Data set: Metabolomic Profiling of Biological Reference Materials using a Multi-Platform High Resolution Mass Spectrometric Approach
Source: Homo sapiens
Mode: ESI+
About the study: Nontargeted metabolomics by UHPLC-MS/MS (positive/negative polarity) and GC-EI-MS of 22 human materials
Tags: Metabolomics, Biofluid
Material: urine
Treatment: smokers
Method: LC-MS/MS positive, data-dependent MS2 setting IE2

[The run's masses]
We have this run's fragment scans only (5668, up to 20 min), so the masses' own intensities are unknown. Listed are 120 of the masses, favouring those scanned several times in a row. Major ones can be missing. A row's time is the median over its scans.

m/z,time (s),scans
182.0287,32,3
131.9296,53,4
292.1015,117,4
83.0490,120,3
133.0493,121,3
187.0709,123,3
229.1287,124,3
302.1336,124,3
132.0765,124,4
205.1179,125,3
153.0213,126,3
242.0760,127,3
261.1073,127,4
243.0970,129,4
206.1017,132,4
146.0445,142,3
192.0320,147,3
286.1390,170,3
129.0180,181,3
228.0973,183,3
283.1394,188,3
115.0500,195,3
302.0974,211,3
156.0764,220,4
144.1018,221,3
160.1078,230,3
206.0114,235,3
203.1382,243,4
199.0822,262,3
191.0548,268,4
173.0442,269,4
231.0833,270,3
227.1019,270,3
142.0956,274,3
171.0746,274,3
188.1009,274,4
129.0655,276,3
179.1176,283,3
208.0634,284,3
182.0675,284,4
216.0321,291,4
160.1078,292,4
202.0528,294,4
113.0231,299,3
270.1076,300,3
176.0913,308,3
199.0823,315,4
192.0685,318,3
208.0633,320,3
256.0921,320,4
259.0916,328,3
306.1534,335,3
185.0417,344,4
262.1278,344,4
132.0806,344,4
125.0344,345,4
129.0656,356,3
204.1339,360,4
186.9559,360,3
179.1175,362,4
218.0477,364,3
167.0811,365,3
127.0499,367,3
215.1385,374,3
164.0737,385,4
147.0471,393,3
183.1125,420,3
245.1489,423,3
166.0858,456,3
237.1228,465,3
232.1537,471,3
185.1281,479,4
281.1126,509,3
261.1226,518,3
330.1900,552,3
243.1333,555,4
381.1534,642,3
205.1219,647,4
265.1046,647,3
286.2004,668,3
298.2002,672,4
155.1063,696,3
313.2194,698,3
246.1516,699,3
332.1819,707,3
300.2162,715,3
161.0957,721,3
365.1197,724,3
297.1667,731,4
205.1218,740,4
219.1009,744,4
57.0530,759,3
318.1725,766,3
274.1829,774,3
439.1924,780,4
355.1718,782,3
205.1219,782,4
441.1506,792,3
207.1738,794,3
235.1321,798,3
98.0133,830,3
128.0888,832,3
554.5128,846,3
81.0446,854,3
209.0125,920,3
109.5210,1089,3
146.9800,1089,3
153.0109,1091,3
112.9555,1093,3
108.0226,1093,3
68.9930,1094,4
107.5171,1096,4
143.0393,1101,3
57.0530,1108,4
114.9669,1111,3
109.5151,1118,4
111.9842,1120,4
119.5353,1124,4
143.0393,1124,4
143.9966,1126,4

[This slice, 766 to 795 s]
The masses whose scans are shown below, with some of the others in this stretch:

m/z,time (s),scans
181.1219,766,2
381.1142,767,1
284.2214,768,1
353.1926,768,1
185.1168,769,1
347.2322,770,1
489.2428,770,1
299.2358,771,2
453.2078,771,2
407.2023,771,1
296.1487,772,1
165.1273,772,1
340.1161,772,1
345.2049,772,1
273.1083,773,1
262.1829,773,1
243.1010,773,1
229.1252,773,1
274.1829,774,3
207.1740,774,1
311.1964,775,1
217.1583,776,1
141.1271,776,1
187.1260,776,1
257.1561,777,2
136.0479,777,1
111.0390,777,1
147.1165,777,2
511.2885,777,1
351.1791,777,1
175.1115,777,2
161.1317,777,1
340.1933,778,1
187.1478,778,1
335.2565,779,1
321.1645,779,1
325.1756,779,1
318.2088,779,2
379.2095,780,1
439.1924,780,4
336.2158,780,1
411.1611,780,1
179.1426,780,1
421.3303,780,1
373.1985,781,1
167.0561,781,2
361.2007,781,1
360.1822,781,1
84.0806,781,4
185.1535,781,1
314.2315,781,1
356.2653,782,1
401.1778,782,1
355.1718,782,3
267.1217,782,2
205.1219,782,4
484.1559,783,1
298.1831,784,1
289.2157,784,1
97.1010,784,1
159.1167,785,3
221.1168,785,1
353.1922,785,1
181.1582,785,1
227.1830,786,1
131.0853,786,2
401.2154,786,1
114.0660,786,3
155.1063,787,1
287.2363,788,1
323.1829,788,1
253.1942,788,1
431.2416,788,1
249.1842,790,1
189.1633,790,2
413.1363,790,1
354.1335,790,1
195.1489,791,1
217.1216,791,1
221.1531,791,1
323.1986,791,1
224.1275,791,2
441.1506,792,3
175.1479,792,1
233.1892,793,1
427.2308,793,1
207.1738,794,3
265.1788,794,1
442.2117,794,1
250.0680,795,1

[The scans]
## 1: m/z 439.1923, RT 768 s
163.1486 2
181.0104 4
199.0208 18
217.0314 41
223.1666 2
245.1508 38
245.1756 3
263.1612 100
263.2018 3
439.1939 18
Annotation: Peaks explained: 263.1612 C14H24NaO3+, 245.1508 C14H22NaO2+, 217.0314 C6H10NaO7+. Likely formula C20H32O9 ([M+Na]+, ion C20H32NaO9+). (p = 0.96)

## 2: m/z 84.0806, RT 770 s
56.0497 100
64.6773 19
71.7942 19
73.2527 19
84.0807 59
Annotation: Mass differences fit C2H4 to 56.0497. Likely formula C5H9N ([M+H]+, ion C5H10N+). This scan alone may not settle the call. (p = 0.82)

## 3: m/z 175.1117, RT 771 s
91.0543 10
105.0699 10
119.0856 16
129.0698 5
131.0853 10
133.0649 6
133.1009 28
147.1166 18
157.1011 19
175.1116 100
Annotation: Composition C12H15O+; not identified further. (p = 1.00)

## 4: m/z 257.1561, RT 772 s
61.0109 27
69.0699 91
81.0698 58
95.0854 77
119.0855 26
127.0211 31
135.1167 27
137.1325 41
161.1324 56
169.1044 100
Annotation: Fragments: 169.1044 C10H17S+, 161.1324 C12H17+, 137.1325 C10H17+, 95.0854 C7H11+, 81.0698 C6H9+, 69.0699 C5H9+. Best ion formula, uncertain: C14H25O2S+. (p = 0.72)

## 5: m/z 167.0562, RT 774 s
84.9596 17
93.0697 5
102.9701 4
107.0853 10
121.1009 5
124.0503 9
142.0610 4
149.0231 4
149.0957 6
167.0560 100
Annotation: Mass differences fit HNCO to 124.0503. Likely formula C6H6N4O2 ([M+H]+, ion C6H7N4O2+).

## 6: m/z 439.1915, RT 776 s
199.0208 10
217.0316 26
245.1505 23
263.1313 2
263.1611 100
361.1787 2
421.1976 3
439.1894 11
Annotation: Fragment formulas: 263.1611 C14H24NaO3+, 217.0316 C6H10NaO7+. Likely formula C20H32O9 ([M+Na]+, ion C20H32NaO9+). (p = 0.96)

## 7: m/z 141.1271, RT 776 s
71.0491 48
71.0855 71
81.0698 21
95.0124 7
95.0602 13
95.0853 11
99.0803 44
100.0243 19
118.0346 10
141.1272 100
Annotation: Mass differences fit C3H6 to 99.0803, C2H6O to 95.0853. Likely formula C9H16O ([M+H]+, ion C9H17O+). (p = 0.73)

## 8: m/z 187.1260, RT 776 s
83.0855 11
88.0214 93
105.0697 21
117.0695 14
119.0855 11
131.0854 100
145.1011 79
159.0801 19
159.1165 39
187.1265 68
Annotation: Fragments: 88.0214 C3H6NS+, 83.0855 C6H11+. Best ion formula, uncertain: C9H19N2S+.

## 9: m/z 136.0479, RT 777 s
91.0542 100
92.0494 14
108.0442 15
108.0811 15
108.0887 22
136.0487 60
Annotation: Formula: undetermined. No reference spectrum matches.

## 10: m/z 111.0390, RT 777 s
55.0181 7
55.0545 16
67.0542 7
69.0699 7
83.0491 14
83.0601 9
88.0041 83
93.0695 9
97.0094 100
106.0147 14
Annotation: Formula: undetermined. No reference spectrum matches.

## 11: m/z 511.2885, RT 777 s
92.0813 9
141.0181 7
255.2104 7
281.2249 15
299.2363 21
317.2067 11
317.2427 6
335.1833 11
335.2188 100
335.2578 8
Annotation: Fragments: 299.2363 C21H31O+, 281.2249 C21H29+. Best ion formula, uncertain: C27H43O9+.

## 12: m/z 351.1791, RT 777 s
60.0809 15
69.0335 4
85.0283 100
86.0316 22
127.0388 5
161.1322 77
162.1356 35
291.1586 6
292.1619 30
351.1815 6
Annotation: Fragment formulas: 161.1322 C12H17+, 85.0283 C4H5O2+. Best ion formula, uncertain: C19H27O6+. (p = 0.65)

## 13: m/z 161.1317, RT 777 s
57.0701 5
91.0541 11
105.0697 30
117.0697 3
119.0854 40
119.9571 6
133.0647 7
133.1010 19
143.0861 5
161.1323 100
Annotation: Composition C12H17+; not identified further. (p = 1.00). Likely class: Benzene and substituted derivatives.
Possible structures (probability): 20% 1-[4-(2-methylpropyl)phenyl]ethan-1-ol, CC(C)Cc1ccc(C(C)O)cc1 as [M+H-H2O]+; 3% 1-ethenyl-4-(2-methylpropyl)benzene, C=Cc1ccc(CC(C)C)cc1 as [M+H]+; 77% none of these

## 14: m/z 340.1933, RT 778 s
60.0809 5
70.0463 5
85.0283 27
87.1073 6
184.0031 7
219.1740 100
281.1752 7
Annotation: Best ion formula, uncertain: C18H30NO3S+. (p = 0.73)

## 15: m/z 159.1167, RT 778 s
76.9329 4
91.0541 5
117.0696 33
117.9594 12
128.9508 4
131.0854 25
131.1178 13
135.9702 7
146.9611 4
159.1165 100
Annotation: Mass differences fit C2H4 to 131.0854, C3H6 to 117.0696, C5H8 to 91.0541. Best ion formula, uncertain: C12H15+. May be an in-source fragment. (p = 0.68)

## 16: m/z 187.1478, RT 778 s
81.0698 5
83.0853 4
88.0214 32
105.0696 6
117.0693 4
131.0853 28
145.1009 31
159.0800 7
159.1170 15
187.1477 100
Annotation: Mass differences fit C2H4 to 159.1170, C3H6 to 145.1009, C4H8 to 131.0853. Composition C14H19+; not identified further. (p = 1.00)

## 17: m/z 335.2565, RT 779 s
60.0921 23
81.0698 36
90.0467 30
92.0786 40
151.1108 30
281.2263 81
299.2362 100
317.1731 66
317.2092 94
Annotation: Mass differences fit 2 H2O to 299.2362. Best ion formula, uncertain: C21H35O3+. This scan alone may not settle the call. (p = 0.81).
Possible structures for C21H34O3 [M+H]+ (probability): 16% CC(=O)C1CCC2C3CC(O)C4CC(O)CCC4(C)C3CCC12C; 11% 5alpha-pregnan-3alpha,11beta-diol-20-one, CC(=O)C1CCC2C3CCC4CC(O)CCC4(C)C3C(O)CC12C; 7% 3alpha,12alpha-Dihydroxy-5beta-pregnan-20-one, CC(=O)C1CCC2C3CCC4CC(O)CCC4(C)C3CC(O)C12C; 66% none of these

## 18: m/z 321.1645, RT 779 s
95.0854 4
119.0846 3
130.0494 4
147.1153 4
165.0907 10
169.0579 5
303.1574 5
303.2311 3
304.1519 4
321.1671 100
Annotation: Small ions: 130.0494 C5H8NO3+, 95.0854 C7H11+. Formula: undetermined. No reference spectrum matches.

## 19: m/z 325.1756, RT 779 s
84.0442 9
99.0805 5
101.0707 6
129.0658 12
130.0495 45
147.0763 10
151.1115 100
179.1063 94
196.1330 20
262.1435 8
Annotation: Likely formula C16H24N2O5 ([M+H]+, ion C16H25N2O5+). (p = 0.95) Likely class: Carboxylic acids and derivatives.

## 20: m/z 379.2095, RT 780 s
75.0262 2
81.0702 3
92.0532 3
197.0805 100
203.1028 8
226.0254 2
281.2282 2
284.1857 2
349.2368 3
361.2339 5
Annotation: Best ion formula, uncertain: C21H31O6+. May be an in-source fragment. (p = 0.83)

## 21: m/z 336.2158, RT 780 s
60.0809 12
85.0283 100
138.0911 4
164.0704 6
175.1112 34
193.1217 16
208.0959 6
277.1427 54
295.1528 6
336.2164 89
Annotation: Fragments: 277.1427 C16H21O4+, 175.1112 C12H15O+, 85.0283 C4H5O2+. Best ion formula, uncertain: C19H30NO4+. (p = 0.83)

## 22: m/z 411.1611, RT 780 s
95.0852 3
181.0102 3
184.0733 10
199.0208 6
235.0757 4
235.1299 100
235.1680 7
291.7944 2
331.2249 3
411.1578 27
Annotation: Assigned ions: 235.1680 C15H23O2+, 235.1299 C12H20NaO3+. Likely formula C18H28O9 ([M+Na]+, ion C18H28NaO9+). (p = 0.97)

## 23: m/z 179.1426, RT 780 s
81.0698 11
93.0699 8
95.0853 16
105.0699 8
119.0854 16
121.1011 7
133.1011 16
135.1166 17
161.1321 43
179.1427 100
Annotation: Composition C12H19O+; not identified further. (p = 1.00)

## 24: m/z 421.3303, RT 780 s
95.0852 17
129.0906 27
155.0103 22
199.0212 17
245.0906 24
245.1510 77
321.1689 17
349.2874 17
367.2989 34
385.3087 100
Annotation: Mass differences fit 2 H2O to 385.3087, 3 H2O to 367.2989. Assigned ions: 385.3087 C26H41O2+, 367.2989 C26H39O+. [M+H]+ of C26H44O4; a weak lead is Obeticholic acid, CCC1C(O)C2C3CCC(C(C)CCC(=O)O)C3(C)CCC2C2(C)CCC(O)CC12 or something close to it. (p = 0.56). Likely class: Steroids and steroid derivatives.
Possible structures for C26H44O4 [M+H]+ (probability): 35% Obeticholic acid, CCC1C(O)C2C3CCC(C(C)CCC(=O)O)C3(C)CCC2C2(C)CCC(O)CC12; 9% CCC1C(O)C2C3CCC(C(C)CCC(=O)O)C3C(C)CC2C2(C)CCC(O)CC12; 8% CC(CCCC(C)(C)O)C1CCC2C(=CC=C3CC(O)C(O)C(O)C3)CCCC21C; 6% CCC1(O)CC2CC(O)CCC2(C)C2CCC3(C)C(C(C)CCC(=O)O)CCC3C21; 4% COC(=O)CCC(C)C1CCC2C3C(O)C(C)C4CC(O)CCC4(C)C3CCC12C; 38% none of these

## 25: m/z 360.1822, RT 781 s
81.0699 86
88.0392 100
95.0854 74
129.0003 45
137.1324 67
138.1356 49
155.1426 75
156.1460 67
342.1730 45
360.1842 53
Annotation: Mass differences fit H2O to 342.1730. Best ion formula, uncertain: C17H30NO5S+. This scan alone may not settle the call. (p = 0.80)

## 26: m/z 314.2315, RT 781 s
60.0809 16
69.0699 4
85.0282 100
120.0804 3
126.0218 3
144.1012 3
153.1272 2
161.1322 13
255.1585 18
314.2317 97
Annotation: acylcarnitine; CAR 10:1; C17H31NO4; [M+H]+.

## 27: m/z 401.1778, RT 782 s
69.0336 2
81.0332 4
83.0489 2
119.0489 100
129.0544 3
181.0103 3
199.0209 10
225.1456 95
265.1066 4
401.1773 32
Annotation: Mass differences fit C6H8O6 to 225.1456. Tentative formulas, best first: C17H30NaO9+ 0.63. The first would be C17H30O9 as [M+Na]+. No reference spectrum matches.

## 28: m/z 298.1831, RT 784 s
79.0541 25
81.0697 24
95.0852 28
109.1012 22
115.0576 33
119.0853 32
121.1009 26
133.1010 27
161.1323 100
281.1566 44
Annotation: Best ion formula, uncertain: C16H28NO2S+. Another ion of the same compound would help confirm this. (p = 0.66)

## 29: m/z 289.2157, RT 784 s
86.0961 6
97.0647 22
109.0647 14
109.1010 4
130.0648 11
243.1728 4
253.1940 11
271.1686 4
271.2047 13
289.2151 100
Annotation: Precursor ion composition C19H29O2+; no structure assigned.

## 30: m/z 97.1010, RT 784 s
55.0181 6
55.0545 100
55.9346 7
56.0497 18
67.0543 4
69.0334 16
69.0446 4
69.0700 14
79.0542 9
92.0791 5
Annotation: Mass differences fit C2H4 to 69.0700, C3H6 to 55.0545. Composition C7H13+; not identified further. This scan alone may not settle the call. (p = 0.97)

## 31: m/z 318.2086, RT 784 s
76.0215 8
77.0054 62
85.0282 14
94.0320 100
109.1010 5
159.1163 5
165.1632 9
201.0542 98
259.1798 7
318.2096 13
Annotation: Composition C16H32NO3S+; not identified further. (p = 0.96)

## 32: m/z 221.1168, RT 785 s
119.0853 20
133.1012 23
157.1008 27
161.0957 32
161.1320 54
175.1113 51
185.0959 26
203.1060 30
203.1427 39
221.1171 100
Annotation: Composition C13H17O3+; not identified further. (p = 1.00)

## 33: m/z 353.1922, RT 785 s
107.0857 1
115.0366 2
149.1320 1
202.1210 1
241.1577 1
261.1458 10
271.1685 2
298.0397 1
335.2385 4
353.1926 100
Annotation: Best ion formula, uncertain: C17H30NaO6+. (p = 0.51)

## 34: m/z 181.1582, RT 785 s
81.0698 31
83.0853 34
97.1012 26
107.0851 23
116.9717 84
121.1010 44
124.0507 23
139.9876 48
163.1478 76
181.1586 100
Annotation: Mass differences fit H2O to 163.1478. Assigned ions: 163.1478 C12H19+, 121.1010 C9H13+, 107.0851 C8H11+, 97.1012 C7H13+, 83.0853 C6H11+, 81.0698 C6H9+. Composition C12H21O+; not identified further. (p = 1.00)

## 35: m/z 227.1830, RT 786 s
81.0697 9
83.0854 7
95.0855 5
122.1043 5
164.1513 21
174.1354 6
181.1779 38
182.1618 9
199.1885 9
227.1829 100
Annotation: Mass differences fit CO to 199.1885, CH3NO to 182.1618, CH2O2 to 181.1779. Composition C13H24NO2+; not identified further. What was isolated is the M+1 isotope of that ion.

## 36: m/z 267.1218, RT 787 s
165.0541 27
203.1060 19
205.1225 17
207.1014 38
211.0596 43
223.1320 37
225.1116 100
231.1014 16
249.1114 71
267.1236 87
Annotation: Fragments: 249.1114 C14H17O4+, 225.1116 C12H17O4+. Composition C14H19O5+; not identified further. (p = 1.00)

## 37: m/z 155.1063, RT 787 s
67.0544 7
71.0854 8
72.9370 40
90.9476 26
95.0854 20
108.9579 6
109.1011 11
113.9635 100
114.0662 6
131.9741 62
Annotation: Mass differences fit CH2O2 to 109.1011, C2H4O2 to 95.0854. Likely formula C9H14O2 ([M+H]+, ion C9H15O2+). Some main peaks are unassigned, so the spectrum may be mixed.

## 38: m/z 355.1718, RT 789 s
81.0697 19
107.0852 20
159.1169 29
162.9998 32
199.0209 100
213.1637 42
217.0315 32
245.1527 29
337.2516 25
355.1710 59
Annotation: Likely formula C16H28O7 ([M+Na]+, ion C16H28NaO7+). (p = 0.93). Likely class: Organooxygen compounds. This scan alone may not settle the call.
Possible structures for C16H28O7 [M+Na]+ (probability): 37% CC1CCC(C(C)C)C(OC2OC(C(=O)O)C(O)C(O)C2O)C1; 63% none of these

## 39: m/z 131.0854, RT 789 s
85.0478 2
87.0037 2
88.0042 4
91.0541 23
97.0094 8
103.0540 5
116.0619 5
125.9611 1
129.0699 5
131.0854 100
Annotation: Mass differences fit C2H4 to 103.0540. Composition C10H11+; not identified further. This scan alone may not settle the call. (p = 0.98)

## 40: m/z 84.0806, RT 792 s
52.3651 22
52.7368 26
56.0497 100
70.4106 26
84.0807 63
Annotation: Mass differences fit C2H4 to 56.0497. Likely formula C5H9N ([M+H]+, ion C5H10N+). This scan alone may not settle the call. (p = 0.89).
Possible structures for C5H9N [M+H]+ (probability): 16% 2-Methylbutyronitrile, CCC(C)C#N; 3% 1-methyl-1-azaspiro[2.2]pentane, CN1CC12CC2; 81% none of these

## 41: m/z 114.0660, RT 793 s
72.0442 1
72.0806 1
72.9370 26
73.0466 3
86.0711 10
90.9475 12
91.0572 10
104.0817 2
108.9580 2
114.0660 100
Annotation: Mass differences fit CO to 86.0711. Best ion formula, uncertain: C4H8N3O+. This spectrum alone may not be enough to confirm it.

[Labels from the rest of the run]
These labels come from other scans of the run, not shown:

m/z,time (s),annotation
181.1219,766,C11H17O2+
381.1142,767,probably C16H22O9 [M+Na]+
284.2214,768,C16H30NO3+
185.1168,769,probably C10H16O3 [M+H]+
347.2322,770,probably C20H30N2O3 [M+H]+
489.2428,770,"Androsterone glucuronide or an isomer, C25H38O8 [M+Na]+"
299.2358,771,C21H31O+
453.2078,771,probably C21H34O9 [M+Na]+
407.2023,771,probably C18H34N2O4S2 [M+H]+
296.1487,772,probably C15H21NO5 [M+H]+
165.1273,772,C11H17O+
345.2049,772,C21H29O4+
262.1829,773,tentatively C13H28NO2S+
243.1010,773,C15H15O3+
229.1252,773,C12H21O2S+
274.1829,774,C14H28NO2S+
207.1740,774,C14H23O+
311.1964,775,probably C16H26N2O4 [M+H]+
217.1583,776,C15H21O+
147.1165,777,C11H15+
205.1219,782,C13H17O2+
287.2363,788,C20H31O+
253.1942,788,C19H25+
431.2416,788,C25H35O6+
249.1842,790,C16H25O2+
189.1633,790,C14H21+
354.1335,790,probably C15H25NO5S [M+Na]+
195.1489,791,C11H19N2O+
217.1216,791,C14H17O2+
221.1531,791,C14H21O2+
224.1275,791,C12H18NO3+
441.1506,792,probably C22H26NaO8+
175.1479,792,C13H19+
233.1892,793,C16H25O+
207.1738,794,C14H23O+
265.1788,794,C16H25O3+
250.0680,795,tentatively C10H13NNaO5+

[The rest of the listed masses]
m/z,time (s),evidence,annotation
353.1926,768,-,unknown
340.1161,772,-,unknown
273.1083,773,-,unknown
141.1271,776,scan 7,probably C9H16O [M+H]+
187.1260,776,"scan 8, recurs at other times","tentatively C9H19N2S+ (perhaps background, or a peak's tail)"
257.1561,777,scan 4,tentatively C14H25O2S+
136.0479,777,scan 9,unknown
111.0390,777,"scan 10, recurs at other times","unknown (perhaps background, or a peak's tail)"
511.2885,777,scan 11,tentatively C27H43O9+
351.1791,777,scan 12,tentatively C19H27O6+
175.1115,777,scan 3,C12H15O+
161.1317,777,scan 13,C12H17+
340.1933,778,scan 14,tentatively C18H30NO3S+
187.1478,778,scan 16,C14H19+
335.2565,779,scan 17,tentatively C21H35O3+
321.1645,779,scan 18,unknown
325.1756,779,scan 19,probably C16H24N2O5 [M+H]+
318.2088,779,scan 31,C16H32NO3S+
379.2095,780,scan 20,tentatively C21H31O6+
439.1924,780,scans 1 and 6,probably C20H32O9 [M+Na]+
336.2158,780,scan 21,tentatively C19H30NO4+
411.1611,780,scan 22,probably C18H28O9 [M+Na]+
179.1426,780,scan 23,C12H19O+
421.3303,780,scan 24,"tentatively Obeticholic acid or an isomer, C26H44O4 [M+H]+"
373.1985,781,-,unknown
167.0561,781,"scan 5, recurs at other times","probably C6H6N4O2 [M+H]+ (perhaps background, or a peak's tail)"
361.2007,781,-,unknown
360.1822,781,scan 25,tentatively C17H30NO5S+
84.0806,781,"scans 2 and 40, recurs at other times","probably C5H9N [M+H]+ (perhaps background, or a peak's tail)"
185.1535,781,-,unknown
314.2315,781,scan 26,"CAR 10:1, C17H31NO4 [M+H]+"
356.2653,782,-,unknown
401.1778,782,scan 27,unknown
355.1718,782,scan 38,probably C16H28O7 [M+Na]+
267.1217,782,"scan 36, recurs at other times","C14H19O5+ (perhaps background, or a peak's tail)"
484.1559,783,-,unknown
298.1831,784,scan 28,tentatively C16H28NO2S+
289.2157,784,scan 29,C19H29O2+
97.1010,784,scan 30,probably C7H13+
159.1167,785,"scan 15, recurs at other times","tentatively C12H15+ (perhaps background, or a peak's tail)"
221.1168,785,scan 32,C13H17O3+
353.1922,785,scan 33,tentatively C17H30NaO6+
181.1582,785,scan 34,C12H21O+
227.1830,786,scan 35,perhaps an isotope peak of C13H24NO2+
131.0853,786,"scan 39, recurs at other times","probably C10H11+ (perhaps background, or a peak's tail)"
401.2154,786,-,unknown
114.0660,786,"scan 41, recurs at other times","tentatively C4H8N3O+ (perhaps background, or a peak's tail)"
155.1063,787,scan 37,probably C9H14O2 [M+H]+ (the spectrum may be mixed)
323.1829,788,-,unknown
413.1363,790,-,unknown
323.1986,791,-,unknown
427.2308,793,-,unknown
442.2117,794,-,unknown